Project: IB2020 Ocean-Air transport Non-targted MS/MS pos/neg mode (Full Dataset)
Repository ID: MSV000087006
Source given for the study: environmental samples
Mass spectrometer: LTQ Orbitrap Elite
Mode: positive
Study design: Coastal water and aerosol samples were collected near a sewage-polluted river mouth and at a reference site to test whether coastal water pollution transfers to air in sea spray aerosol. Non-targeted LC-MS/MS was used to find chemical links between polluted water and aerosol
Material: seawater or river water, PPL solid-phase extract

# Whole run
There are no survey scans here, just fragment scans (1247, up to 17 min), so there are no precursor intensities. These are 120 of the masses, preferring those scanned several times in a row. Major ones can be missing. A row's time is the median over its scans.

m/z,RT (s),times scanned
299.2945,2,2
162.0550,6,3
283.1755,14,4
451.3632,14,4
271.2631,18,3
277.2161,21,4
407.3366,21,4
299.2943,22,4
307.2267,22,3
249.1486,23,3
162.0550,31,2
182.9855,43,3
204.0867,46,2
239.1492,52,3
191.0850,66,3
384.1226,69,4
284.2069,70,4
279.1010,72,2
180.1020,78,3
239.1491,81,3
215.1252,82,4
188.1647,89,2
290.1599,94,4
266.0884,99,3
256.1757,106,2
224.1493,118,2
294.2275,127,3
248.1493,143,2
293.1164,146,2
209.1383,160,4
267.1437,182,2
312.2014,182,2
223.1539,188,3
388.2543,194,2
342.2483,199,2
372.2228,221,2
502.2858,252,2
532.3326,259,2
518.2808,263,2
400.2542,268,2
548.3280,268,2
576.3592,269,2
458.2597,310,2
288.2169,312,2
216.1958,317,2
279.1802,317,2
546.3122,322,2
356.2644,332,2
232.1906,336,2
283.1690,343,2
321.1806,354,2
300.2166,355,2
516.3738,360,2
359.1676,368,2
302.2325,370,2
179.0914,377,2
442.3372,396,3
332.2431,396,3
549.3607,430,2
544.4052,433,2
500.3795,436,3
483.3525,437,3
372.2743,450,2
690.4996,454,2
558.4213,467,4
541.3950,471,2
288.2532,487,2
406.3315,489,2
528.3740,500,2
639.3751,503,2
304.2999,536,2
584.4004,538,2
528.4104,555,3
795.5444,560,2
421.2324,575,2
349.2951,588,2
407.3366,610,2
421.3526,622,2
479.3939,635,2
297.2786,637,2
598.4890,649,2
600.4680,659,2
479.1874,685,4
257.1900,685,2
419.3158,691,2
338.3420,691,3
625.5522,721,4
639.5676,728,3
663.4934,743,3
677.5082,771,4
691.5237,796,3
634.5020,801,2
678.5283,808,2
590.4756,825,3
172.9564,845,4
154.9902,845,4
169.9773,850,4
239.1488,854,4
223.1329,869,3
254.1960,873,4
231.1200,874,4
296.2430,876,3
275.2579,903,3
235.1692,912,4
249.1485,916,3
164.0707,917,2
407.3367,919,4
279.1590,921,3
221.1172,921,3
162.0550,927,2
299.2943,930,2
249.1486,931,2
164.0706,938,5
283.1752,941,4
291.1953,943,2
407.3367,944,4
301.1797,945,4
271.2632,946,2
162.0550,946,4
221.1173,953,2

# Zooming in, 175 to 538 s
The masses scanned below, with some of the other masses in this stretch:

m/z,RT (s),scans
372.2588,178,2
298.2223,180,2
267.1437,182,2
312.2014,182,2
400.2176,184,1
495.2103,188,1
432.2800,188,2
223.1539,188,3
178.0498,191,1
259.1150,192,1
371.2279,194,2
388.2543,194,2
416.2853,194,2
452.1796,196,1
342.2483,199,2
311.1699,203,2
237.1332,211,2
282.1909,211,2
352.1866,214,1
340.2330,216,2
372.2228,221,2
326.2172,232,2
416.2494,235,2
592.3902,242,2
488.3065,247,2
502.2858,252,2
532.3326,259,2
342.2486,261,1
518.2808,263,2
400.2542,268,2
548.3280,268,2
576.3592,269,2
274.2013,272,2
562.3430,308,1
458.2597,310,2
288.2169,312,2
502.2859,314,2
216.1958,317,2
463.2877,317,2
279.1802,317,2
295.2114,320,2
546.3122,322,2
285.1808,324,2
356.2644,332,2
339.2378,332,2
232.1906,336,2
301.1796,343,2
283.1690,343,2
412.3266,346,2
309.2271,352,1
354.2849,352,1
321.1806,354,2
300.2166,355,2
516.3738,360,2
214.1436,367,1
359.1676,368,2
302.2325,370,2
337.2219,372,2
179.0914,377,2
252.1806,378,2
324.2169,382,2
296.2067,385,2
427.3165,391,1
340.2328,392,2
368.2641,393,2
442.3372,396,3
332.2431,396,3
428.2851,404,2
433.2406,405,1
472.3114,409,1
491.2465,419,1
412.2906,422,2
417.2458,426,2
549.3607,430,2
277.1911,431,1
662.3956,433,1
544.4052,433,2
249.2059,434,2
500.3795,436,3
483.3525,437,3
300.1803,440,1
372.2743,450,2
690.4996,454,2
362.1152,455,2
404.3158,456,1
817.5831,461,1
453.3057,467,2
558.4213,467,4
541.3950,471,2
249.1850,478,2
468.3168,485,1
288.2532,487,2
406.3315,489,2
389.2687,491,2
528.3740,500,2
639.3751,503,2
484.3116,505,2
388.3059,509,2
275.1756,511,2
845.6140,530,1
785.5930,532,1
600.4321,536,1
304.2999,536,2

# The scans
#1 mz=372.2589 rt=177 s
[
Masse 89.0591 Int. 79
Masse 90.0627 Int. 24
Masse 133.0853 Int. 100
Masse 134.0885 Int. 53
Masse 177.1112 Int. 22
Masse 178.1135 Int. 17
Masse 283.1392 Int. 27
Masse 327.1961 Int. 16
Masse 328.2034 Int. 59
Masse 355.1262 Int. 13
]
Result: Tentatively CCOCCOCCOCCOCCOCCOCCOCCO (C16H34O8, [M+NH4]+). Much of the strong signal is not assigned to this ion.

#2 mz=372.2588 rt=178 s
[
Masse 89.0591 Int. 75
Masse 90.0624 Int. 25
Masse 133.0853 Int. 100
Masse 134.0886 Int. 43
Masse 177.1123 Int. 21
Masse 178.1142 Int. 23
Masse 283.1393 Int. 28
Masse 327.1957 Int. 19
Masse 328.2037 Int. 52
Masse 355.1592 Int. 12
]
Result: Tentatively CCOCCOCCOCCOCCOCCOCCOCCO (C16H34O8, [M+NH4]+).

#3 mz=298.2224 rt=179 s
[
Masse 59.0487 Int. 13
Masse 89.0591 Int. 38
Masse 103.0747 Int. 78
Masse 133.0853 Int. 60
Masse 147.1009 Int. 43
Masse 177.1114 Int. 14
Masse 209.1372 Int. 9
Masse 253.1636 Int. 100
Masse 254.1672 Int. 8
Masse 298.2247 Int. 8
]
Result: Ion formula probably C13H32NO6+.
Peak assignments:
  253.1636 C11H25O6+
  209.1372 C9H21O5+
  147.1009 C7H15O3+
  133.0853 C6H13O3+
  103.0747 C5H11O2+
  89.0591 C4H9O2+
  59.0487 C3H7O+

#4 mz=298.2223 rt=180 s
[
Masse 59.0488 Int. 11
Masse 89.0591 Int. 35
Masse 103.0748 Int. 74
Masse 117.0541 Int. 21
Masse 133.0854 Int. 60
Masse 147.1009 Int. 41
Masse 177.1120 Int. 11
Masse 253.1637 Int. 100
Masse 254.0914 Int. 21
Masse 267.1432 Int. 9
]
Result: Ion formula probably C13H32NO6+.
Peak assignments:
  253.1637 C11H25O6+
  147.1009 C7H15O3+
  133.0854 C6H13O3+
  117.0541 C5H9O3+
  103.0748 C5H11O2+
  89.0591 C4H9O2+
  59.0488 C3H7O+

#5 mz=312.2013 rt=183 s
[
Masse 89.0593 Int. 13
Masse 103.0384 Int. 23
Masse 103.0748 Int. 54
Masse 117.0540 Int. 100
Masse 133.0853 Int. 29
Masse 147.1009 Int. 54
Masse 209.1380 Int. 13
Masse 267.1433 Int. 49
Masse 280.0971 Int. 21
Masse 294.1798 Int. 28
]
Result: Likely formula C13H26O7 ([M+NH4]+, ion C13H30NO7+).
Peak assignments:
  267.1433 C11H23O7+
  209.1380 C9H21O5+
  147.1009 C7H15O3+
  133.0853 C6H13O3+
  117.0540 C5H9O3+
  103.0748 C5H11O2+
  103.0384 C4H7O3+
  89.0593 C4H9O2+
Ranked candidates for C13H26O7 [M+NH4]+:
  0.47 COCCOCCOCCOCCOCCC(=O)OC
  0.04 CCOC(=O)COCCOCCOCCOCCOC
  0.49 none of these

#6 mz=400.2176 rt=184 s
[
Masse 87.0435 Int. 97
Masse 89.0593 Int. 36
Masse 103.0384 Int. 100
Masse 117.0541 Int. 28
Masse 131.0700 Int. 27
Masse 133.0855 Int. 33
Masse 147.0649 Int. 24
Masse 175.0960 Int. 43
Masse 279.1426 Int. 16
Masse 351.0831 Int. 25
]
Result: Ion formula probably C16H34NO10+. A better scan would help confirm this.
Peak assignments:
  279.1426 C12H23O7+
  175.0960 C8H15O4+
  147.0649 C6H11O4+
  133.0855 C6H13O3+
  131.0700 C6H11O3+
  117.0541 C5H9O3+
  103.0384 C4H7O3+
  89.0593 C4H9O2+
  87.0435 C4H7O2+
Ranked candidates for C16H30O10 [M+NH4]+:
  0.08 CCOC(=O)COCCOCCOCCOCCOCCOCC(=O)O (in silico)
  0.06 COC(=O)CCOCCOCCOCCOCCOCCOCC(=O)O
  0.86 none of these

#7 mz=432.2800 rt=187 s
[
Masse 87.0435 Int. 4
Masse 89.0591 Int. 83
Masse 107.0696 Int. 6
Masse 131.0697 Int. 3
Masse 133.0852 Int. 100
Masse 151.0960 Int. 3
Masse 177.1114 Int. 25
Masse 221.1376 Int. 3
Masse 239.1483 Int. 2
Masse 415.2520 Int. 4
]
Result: [M+NH4]+ of C18H38O10, probably Nonaethylene glycol, OCCOCCOCCOCCOCCOCCOCCOCCOCCO.
Peak assignments:
  415.2520 C18H39O10+
  177.1114 C8H17O4+ (*CCOCCOCCOCCO)
  133.0852 C6H13O3+ (*CCOCCOCCO)
  107.0696 C4H11O3+ (*OCCOCCO)
  89.0591 C4H9O2+ (*CCOCCO)
Ranked candidates for C18H38O10 [M+NH4]+:
  0.88 Nonaethylene glycol, OCCOCCOCCOCCOCCOCCOCCOCCOCCO
  0.12 none of these

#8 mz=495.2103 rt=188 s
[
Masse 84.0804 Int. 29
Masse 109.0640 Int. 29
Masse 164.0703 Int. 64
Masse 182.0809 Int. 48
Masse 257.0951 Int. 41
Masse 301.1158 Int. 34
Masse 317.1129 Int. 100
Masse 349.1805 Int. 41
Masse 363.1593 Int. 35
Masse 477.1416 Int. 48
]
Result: Low-mass fragments fit 109.0640 C7H9O+, 84.0804 C5H10N+.

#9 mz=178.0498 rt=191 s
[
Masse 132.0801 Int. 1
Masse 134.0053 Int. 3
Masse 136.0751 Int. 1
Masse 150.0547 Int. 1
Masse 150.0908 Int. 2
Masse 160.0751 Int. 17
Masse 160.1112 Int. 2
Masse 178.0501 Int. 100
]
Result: Ion formula probably C9H8NO3+. This spectrum alone may not be enough to confirm it.

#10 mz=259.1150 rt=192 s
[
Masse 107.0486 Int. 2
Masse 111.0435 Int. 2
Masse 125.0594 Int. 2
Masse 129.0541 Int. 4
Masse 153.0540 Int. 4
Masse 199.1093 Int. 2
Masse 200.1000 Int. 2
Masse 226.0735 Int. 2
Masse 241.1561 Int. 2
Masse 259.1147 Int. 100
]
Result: Low-mass fragments fit 153.0540 C8H9O3+, 107.0486 C7H7O+.

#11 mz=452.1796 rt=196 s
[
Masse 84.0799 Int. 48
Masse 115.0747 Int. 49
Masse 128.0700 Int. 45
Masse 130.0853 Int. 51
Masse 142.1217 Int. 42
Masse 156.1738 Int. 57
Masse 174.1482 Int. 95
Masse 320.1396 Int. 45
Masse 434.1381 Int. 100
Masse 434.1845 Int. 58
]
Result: Low-mass fragments fit 174.1482 C9H20NO2+, 156.1738 C10H22N+, 142.1217 C8H16NO+, 130.0853 C6H12NO2+, 128.0700 C6H10NO2+, 115.0747 C6H11O2+.

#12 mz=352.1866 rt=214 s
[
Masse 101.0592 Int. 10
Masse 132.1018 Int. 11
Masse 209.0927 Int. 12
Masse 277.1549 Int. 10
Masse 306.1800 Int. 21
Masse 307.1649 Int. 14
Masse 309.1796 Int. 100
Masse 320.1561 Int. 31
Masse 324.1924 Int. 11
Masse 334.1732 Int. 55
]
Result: Neutral losses: HNCO to 309.1796, CH3NO to 307.1649, CH2O2 to 306.1800. Low-mass fragments fit 101.0592 C5H9O2+.

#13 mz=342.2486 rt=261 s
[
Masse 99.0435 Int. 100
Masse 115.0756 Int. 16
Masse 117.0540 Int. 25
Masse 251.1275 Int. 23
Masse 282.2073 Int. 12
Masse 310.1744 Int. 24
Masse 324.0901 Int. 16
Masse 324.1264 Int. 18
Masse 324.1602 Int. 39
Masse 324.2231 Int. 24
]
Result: Low-mass fragments fit 117.0540 C5H9O3+, 99.0435 C5H7O2+.

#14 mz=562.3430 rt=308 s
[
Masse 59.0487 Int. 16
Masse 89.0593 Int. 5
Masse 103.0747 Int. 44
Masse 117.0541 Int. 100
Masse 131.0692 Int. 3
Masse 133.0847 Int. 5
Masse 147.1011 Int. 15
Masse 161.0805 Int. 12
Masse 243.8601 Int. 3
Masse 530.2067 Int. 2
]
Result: Tentatively COCCOCCOCCOCCOCCOCCOCCOCCOCCOCCOCC(=O)OC (C24H48O13, [M+NH4]+). Likely class: Carboxylic acids and derivatives.
Peak assignments:
  161.0805 C7H13O4+
  147.1011 C7H15O3+
  133.0847 C6H13O3+
  117.0541 C5H9O3+
  103.0747 C5H11O2+
  89.0593 C4H9O2+
  59.0487 C3H7O+
Ranked candidates for C24H48O13 [M+NH4]+:
  0.51 COCCOCCOCCOCCOCCOCCOCCOCCOCCOCCOCC(=O)OC
  0.17 COCCOCCOCCOCCOCCOCCOCCOCCOCCOCCOCCC(=O)O
  0.32 none of these

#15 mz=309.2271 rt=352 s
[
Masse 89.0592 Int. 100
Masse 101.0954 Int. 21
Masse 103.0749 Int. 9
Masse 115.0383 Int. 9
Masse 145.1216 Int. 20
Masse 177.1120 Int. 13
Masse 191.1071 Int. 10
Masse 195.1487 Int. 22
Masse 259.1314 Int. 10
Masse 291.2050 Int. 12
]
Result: Likely formula C15H32O6 ([M+H]+, ion C15H33O6+).
Peak assignments:
  177.1120 C8H17O4+
  145.1216 C8H17O2+
  115.0383 C5H7O3+
  103.0749 C5H11O2+
  101.0954 C6H13O+
  89.0592 C4H9O2+

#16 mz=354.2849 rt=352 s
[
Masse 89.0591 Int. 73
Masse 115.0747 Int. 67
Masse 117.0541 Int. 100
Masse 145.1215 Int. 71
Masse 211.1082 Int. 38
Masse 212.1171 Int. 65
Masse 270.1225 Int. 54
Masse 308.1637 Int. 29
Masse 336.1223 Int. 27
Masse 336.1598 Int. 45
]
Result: Low-mass fragments fit 145.1215 C8H17O2+, 117.0541 C5H9O3+, 115.0747 C6H11O2+, 89.0591 C4H9O2+.

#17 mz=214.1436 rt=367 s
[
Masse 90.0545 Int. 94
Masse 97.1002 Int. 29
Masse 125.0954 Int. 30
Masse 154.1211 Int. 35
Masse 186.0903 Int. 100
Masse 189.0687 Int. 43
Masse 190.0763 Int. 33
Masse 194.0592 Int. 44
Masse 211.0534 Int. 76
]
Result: Likely formula C11H19NO3 ([M+H]+, ion C11H20NO3+).

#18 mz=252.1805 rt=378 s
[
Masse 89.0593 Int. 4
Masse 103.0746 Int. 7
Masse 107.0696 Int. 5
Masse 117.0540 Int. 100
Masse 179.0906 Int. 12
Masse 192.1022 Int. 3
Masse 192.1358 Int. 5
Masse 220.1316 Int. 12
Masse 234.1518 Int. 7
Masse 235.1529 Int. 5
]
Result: Likely formula C11H22O5 ([M+NH4]+, ion C11H26NO5+).
Peak assignments:
  235.1529 C11H23O5+
  179.0906 C7H15O5+
  117.0540 C5H9O3+
  107.0696 C4H11O3+
  103.0746 C5H11O2+
  89.0593 C4H9O2+
Ranked candidates for C11H22O5 [M+NH4]+:
  0.47 methyl 2-[2-(2-butoxyethoxy)ethoxy]acetate, CCCCOCCOCCOCC(=O)OC
  0.03 CCCCOCCOCCOC(=O)COC (in silico)
  0.50 none of these

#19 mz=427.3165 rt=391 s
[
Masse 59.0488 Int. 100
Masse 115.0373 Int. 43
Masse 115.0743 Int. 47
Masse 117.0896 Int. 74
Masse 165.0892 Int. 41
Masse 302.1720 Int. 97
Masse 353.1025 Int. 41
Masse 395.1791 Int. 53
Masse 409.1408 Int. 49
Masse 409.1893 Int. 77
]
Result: Low-mass fragments fit 59.0488 C3H7O+.

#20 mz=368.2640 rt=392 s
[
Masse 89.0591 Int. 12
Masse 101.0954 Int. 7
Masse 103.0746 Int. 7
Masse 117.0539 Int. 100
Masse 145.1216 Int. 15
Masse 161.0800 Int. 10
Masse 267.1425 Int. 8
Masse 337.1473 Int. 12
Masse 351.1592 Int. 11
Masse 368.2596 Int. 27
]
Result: Likely formula C17H34O7 ([M+NH4]+, ion C17H38NO7+). Likely class: Carboxylic acids and derivatives.
Peak assignments:
  368.2596 C17H38NO7+ (precursor)
  267.1425 C11H23O7+
  161.0800 C7H13O4+
  145.1216 C8H17O2+
  117.0539 C5H9O3+
  103.0746 C5H11O2+
  101.0954 C6H13O+
  89.0591 C4H9O2+
Ranked candidates for C17H34O7 [M+NH4]+:
  0.32 CCCCOCCOCCOCCOCCOCCC(=O)OCC
  0.20 CCCCCCOCCOCCOCCOCCOCC(=O)OC
  0.48 none of these

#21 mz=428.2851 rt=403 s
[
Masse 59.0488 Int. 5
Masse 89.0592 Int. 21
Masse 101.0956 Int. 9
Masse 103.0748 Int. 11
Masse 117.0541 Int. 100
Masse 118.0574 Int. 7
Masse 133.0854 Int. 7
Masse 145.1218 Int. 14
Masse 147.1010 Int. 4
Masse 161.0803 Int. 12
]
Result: Tentatively CCCCOCCOCCOCCOCCOCCOCCOCC(=O)OC (C19H38O9, [M+NH4]+). Likely class: Carboxylic acids and derivatives.
Peak assignments:
  161.0803 C7H13O4+
  145.1218 C8H17O2+
  133.0854 C6H13O3+
  117.0541 C5H9O3+
  103.0748 C5H11O2+
  101.0956 C6H13O+
  89.0592 C4H9O2+
  59.0488 C3H7O+
Ranked candidates for C19H38O9 [M+NH4]+:
  0.52 CCCCOCCOCCOCCOCCOCCOCCOCC(=O)OC
  0.10 CCCCOCCOCCOCCOCCOCCOCCOCCC(=O)O
  0.38 none of these

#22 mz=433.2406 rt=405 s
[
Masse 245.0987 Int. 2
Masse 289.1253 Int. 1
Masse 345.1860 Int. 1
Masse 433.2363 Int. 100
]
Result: Appears at about the same time as scan 21, and the two masses fit one molecule, C19H38O9, as [M+NH4]+ there and [M+Na]+ here. So this ion is probably C19H38NaO9+.
Peak assignments:
  433.2363 C19H38NaO9+ (precursor)
  345.1860 C15H30NaO7+
  289.1253 C11H22NaO7+
  245.0987 C9H18NaO6+

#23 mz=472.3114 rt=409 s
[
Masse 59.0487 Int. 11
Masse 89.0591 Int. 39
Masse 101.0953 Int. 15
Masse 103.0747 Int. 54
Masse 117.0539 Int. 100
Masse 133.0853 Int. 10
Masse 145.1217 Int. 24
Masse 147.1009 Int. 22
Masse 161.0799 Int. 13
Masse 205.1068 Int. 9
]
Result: Likely formula C21H42O10 ([M+NH4]+, ion C21H46NO10+). Likely class: Carboxylic acids and derivatives.
Peak assignments:
  205.1068 C9H17O5+
  161.0799 C7H13O4+
  147.1009 C7H15O3+
  145.1217 C8H17O2+
  133.0853 C6H13O3+
  117.0539 C5H9O3+
  103.0747 C5H11O2+
  101.0953 C6H13O+
  89.0591 C4H9O2+
  59.0487 C3H7O+
Ranked candidates for C21H42O10 [M+NH4]+:
  0.35 CCCCOCCOCCOCCOCCOCCOCCOCCOCC(=O)OC
  0.03 CCCCOCCOCCOCCOCCOCCOCCOCCOCCC(=O)O
  0.62 none of these

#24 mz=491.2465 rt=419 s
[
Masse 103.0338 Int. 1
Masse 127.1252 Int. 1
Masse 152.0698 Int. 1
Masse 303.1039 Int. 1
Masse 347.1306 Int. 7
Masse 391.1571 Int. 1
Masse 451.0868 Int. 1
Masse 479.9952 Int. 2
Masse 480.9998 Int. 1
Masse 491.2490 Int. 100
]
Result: Low-mass fragments fit 152.0698 C8H10NO2+.

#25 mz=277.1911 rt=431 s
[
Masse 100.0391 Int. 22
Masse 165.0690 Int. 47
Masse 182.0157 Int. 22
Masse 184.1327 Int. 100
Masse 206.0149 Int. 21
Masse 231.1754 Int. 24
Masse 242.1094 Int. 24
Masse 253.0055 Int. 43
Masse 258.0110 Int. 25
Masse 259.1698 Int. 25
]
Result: Ion formula probably C16H25N2O2+.

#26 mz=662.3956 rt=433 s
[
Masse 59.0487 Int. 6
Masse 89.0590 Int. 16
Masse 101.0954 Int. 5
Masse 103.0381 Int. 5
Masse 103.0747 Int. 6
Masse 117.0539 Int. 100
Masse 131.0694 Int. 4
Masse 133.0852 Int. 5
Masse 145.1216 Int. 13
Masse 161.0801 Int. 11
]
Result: Likely formula C29H56O15 ([M+NH4]+, ion C29H60NO15+). Likely class: Carboxylic acids and derivatives.
Peak assignments:
  161.0801 C7H13O4+
  145.1216 C8H17O2+
  133.0852 C6H13O3+
  117.0539 C5H9O3+
  103.0747 C5H11O2+
  103.0381 C4H7O3+
  101.0954 C6H13O+
  89.0590 C4H9O2+
  59.0487 C3H7O+

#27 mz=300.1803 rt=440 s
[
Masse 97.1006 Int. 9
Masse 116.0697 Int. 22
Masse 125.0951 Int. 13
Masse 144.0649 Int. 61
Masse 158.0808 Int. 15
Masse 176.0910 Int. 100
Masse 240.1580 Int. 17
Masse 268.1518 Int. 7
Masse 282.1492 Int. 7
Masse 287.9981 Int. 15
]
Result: Ion formula C15H26NO5+; adduct and structure open. Likely class: Carboxylic acids and derivatives.
Peak assignments:
  240.1580 C13H22NO3+
  176.0910 C7H14NO4+
  158.0808 C7H12NO3+
  144.0649 C6H10NO3+
  125.0951 C8H13O+
  116.0697 C5H10NO2+
  97.1006 C7H13+

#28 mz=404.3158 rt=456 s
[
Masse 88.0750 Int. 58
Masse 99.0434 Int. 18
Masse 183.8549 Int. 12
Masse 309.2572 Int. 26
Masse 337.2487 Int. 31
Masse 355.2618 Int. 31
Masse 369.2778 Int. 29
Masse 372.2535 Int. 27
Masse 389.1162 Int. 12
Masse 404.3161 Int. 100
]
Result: Ion formula C25H42NO3+; adduct and structure open.
Peak assignments:
  404.3161 C25H42NO3+ (precursor)
  369.2778 C25H37O2+
  355.2618 C24H35O2+
  309.2572 C23H33+
  99.0434 C5H7O2+
  88.0750 C4H10NO+

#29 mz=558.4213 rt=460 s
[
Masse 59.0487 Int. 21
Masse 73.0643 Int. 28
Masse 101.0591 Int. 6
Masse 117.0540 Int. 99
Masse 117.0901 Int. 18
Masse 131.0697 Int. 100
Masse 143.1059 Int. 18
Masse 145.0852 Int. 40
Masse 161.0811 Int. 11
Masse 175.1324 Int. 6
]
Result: Likely formula C27H56O10 ([M+NH4]+, ion C27H60NO10+). Likely class: Organooxygen compounds.
Peak assignments:
  175.1324 C9H19O3+
  145.0852 C7H13O3+
  143.1059 C8H15O2+
  131.0697 C6H11O3+
  117.0901 C6H13O2+
  117.0540 C5H9O3+
  101.0591 C5H9O2+
  73.0643 C4H9O+
  59.0487 C3H7O+
Ranked candidates for C27H56O10 [M+NH4]+:
  0.18 PPG (9), CC(O)COC(C)COC(C)COC(C)COC(C)COC(C)COC(C)COC(C)COC(C)CO
  0.82 none of these

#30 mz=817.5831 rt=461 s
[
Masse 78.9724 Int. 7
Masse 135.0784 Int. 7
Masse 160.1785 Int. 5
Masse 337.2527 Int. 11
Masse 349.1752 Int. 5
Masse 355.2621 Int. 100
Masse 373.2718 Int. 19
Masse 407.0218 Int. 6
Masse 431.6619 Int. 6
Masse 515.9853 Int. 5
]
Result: Ion formula probably C48H81O10+.
Peak assignments:
  373.2718 C24H37O3+
  355.2621 C24H35O2+

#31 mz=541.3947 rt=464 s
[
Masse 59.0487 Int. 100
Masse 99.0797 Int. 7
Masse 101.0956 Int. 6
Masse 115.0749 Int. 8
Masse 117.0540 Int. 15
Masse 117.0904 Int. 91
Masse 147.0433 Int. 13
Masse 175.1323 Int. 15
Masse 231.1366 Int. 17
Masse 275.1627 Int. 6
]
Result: Appears at about the same time as scan 29, and the two masses fit one molecule, C27H56O10, as [M+NH4]+ there and [M+H]+ here. Putatively PPG (9) (C27H56O10, [M+H]+): CC(O)COC(C)COC(C)COC(C)COC(C)COC(C)COC(C)COC(C)COC(C)CO.
Peak assignments:
  175.1323 C9H19O3+
  117.0904 C6H13O2+
  115.0749 C6H11O2+
  101.0956 C6H13O+
  99.0797 C6H11O+
  59.0487 C3H7O+

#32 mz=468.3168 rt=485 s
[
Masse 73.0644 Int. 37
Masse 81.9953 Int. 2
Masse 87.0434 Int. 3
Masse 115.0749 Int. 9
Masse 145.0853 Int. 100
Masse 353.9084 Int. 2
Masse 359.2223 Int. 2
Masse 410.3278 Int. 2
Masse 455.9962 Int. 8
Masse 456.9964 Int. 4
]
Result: Candidate ion formulas, none certain: C22H46NO9+, score 0.72. If right, neutral C22H42O9, [M+NH4]+. If C22H46NO9+: fragments: 145.0853 C7H13O3+, 115.0749 C6H11O2+, 73.0644 C4H9O+.

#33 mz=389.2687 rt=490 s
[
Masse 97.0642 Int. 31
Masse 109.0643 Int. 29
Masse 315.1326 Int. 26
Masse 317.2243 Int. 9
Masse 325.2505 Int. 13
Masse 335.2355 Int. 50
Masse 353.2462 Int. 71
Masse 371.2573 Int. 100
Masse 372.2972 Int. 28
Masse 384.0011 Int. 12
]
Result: Ion formula C24H37O4+; adduct and structure open.
Peak assignments:
  371.2573 C24H35O3+
  353.2462 C24H33O2+
  335.2355 C24H31O+
  325.2505 C23H33O+
  317.2243 C24H29+
  109.0643 C7H9O+
  97.0642 C6H9O+

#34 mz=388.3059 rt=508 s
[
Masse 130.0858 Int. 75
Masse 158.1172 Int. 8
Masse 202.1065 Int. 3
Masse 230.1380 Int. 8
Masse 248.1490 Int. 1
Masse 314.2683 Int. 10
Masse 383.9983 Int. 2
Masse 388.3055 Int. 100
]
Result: Ion formula probably C21H42NO5+.
Peak assignments:
  388.3055 C21H42NO5+ (precursor)
  314.2683 C18H36NO3+
  230.1380 C11H20NO4+
  202.1065 C9H16NO4+
  158.1172 C8H16NO2+
  130.0858 C6H12NO2+

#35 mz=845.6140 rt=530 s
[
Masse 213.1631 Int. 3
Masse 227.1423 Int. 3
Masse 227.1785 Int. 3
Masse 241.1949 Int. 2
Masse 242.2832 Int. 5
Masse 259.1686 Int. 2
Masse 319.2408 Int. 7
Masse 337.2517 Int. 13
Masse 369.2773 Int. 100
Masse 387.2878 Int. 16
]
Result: Ion formula C50H85O10+; adduct and structure open. Likely class: Steroids and steroid derivatives.
Peak assignments:
  387.2878 C25H39O3+
  369.2773 C25H37O2+
  337.2517 C24H33O+
  319.2408 C24H31+

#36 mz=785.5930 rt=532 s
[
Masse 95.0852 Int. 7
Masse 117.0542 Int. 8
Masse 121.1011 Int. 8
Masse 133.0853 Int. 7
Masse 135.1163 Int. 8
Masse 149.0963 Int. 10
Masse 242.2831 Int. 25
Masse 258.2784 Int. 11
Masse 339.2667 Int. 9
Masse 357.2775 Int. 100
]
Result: Ion formula C48H81O8+; adduct and structure open.
Peak assignments:
  357.2775 C24H37O2+
  339.2667 C24H35O+
  149.0963 C10H13O+
  135.1163 C10H15+
  121.1011 C9H13+
  117.0542 C5H9O3+
  95.0852 C7H11+

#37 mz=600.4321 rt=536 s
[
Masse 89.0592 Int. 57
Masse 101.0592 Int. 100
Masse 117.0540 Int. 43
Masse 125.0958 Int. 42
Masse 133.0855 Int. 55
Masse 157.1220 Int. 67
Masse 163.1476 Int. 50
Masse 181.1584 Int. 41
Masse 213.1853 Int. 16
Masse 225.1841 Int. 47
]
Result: Likely formula C29H58O11 ([M+NH4]+, ion C29H62NO11+).
Peak assignments:
  225.1841 C14H25O2+
  181.1584 C12H21O+
  163.1476 C12H19+
  157.1220 C9H17O2+
  133.0855 C6H13O3+
  125.0958 C8H13O+
  117.0540 C5H9O3+
  101.0592 C5H9O2+
  89.0592 C4H9O2+
Ranked candidates for C29H58O11 [M+NH4]+:
  0.13 COC(=O)CCCCCCCCCCCOCCOCCOCCOCCOCCOCCOCCOCCO (in silico)
  0.87 none of these

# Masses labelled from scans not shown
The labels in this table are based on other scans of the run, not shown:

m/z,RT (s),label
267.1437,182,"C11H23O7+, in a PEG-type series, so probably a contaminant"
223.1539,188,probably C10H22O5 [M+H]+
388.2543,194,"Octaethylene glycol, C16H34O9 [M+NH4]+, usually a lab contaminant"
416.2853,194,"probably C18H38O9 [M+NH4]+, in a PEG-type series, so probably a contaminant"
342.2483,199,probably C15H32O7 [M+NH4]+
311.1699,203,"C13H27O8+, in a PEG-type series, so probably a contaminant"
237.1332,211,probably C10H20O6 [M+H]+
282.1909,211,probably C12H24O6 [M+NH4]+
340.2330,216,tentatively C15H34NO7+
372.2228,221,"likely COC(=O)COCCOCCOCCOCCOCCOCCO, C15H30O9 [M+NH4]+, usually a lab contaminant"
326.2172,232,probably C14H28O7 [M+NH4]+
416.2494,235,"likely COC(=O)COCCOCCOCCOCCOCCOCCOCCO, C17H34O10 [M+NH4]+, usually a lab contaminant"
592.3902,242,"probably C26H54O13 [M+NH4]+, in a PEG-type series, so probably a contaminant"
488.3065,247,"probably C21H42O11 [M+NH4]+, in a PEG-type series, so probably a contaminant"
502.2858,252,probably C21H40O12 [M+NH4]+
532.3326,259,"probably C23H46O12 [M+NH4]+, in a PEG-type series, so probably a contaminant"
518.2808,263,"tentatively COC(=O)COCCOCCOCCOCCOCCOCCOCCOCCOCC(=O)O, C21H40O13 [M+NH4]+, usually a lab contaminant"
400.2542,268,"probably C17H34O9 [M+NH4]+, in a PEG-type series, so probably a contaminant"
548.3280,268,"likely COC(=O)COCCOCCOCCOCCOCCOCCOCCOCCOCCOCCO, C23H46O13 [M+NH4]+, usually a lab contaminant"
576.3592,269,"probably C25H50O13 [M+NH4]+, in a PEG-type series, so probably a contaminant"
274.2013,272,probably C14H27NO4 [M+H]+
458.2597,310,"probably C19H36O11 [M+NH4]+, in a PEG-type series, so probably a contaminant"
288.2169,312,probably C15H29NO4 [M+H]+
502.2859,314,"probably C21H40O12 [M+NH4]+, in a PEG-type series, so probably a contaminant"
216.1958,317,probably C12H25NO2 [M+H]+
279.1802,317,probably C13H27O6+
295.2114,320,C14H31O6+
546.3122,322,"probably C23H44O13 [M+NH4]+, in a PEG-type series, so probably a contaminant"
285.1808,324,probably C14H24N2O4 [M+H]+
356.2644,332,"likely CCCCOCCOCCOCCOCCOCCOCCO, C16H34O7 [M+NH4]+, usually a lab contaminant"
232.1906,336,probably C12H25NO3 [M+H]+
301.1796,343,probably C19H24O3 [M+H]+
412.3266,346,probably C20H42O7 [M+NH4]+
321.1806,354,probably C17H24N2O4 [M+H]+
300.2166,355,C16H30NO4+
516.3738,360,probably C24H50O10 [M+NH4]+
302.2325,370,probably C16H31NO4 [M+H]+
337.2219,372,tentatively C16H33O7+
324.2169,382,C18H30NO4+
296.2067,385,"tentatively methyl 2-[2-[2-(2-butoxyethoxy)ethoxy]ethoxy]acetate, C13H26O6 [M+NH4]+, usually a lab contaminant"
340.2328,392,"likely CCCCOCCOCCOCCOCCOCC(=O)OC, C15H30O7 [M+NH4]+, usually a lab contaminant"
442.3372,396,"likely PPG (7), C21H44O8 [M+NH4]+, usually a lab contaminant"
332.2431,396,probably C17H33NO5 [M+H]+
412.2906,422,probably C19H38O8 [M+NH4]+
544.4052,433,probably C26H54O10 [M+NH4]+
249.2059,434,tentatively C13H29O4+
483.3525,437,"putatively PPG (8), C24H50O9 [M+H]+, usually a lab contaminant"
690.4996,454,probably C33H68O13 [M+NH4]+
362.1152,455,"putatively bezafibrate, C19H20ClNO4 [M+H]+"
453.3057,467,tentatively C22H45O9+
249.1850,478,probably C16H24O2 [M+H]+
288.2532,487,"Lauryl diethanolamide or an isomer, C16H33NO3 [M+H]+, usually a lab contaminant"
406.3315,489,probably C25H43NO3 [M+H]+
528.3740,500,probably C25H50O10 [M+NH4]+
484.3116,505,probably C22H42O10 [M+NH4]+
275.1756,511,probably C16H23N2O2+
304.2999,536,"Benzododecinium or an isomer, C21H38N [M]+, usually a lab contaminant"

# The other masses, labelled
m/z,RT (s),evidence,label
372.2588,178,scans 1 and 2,"tentatively CCOCCOCCOCCOCCOCCOCCOCCO, C16H34O8 [M+NH4]+ (the spectrum may be mixed), usually a lab contaminant"
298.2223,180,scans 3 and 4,tentatively C13H32NO6+
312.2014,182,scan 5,"probably C13H26O7 [M+NH4]+, in a PEG-type series, so probably a contaminant"
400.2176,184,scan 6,tentatively C16H34NO10+
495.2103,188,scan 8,not assigned
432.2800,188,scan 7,"likely Nonaethylene glycol, C18H38O10 [M+NH4]+, usually a lab contaminant"
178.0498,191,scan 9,tentatively C9H8NO3+
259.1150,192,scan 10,not assigned
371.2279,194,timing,"probably [M+H]+ of the molecule that gives 388.2543 (Octaethylene glycol), usually a lab contaminant"
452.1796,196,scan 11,not assigned
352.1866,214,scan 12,not assigned
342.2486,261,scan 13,not assigned
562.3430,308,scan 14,"tentatively COCCOCCOCCOCCOCCOCCOCCOCCOCCOCCOCC(=O)OC, C24H48O13 [M+NH4]+, usually a lab contaminant"
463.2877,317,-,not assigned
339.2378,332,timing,"probably [M+H]+ of the molecule that gives 356.2644 (likely CCCCOCCOCCOCCOCCOCCOCCO), usually a lab contaminant"
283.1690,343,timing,probably [M+H-H2O]+ of the molecule that gives 301.1796 (C19H24O3)
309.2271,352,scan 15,probably C15H32O6 [M+H]+
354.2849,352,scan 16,not assigned
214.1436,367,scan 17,probably C11H19NO3 [M+H]+
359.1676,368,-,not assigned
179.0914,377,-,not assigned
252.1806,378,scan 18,"probably C11H22O5 [M+NH4]+, in a PEG-type series, so probably a contaminant"
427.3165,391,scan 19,not assigned
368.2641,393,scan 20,probably C17H34O7 [M+NH4]+
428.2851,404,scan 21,"tentatively CCCCOCCOCCOCCOCCOCCOCCOCC(=O)OC, C19H38O9 [M+NH4]+, usually a lab contaminant"
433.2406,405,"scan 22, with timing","probably [M+Na]+ of the molecule that gives 428.2851 (tentatively CCCCOCCOCCOCCOCCOCCOCCOCC(=O)OC), usually a lab contaminant"
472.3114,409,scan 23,"probably C21H42O10 [M+NH4]+, in a PEG-type series, so probably a contaminant"
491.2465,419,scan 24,not assigned
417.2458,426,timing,probably [M+Na]+ of the molecule that gives 412.2906 (C19H38O8)
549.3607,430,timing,probably [M+Na]+ of the molecule that gives 544.4052 (C26H54O10)
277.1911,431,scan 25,tentatively C16H25N2O2+
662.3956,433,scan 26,probably C29H56O15 [M+NH4]+
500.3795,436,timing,"probably [M+NH4]+ of the molecule that gives 483.3525 (putatively PPG (8)), usually a lab contaminant"
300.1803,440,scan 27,C15H26NO5+
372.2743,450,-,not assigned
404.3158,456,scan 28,C25H42NO3+
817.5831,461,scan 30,tentatively C48H81O10+
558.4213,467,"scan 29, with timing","probably [M+NH4]+ of the molecule that gives 541.3950 (putatively PPG (9)), usually a lab contaminant"
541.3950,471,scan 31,"putatively PPG (9), C27H56O10 [M+H]+, usually a lab contaminant"
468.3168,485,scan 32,not assigned
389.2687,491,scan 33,C24H37O4+
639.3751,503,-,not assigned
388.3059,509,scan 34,tentatively C21H42NO5+
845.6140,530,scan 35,C50H85O10+
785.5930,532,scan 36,C48H81O8+
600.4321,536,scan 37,probably C29H58O11 [M+NH4]+

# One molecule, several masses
- At 194 s, 2 masses probably come from one molecule, Octaethylene glycol (C16H34O9), usually a lab contaminant: 388.2543 [M+NH4]+ and 371.2279 [M+H]+.
- At 332 s, 2 masses probably come from one molecule, likely CCCCOCCOCCOCCOCCOCCOCCO (C16H34O7), usually a lab contaminant: 356.2644 [M+NH4]+ and 339.2378 [M+H]+.
- At 343 s, 2 masses probably come from one molecule, C19H24O3: 301.1796 [M+H]+ and 283.1690 [M+H-H2O]+.
- At 404 s, 2 masses probably come from one molecule, tentatively CCCCOCCOCCOCCOCCOCCOCCOCC(=O)OC (C19H38O9), usually a lab contaminant: 428.2851 [M+NH4]+ and 433.2406 [M+Na]+.
- At 422 s, 2 masses probably come from one molecule, C19H38O8: 412.2906 [M+NH4]+ and 417.2458 [M+Na]+.
- At 433 s, 2 masses probably come from one molecule, C26H54O10: 544.4052 [M+NH4]+ and 549.3607 [M+Na]+.
- At 437 s, 2 masses probably come from one molecule, putatively PPG (8) (C24H50O9), usually a lab contaminant: 483.3525 [M+H]+ and 500.3795 [M+NH4]+.
- At 471 s, 2 masses probably come from one molecule, putatively PPG (9) (C27H56O10), usually a lab contaminant: 541.3950 [M+H]+ and 558.4213 [M+NH4]+.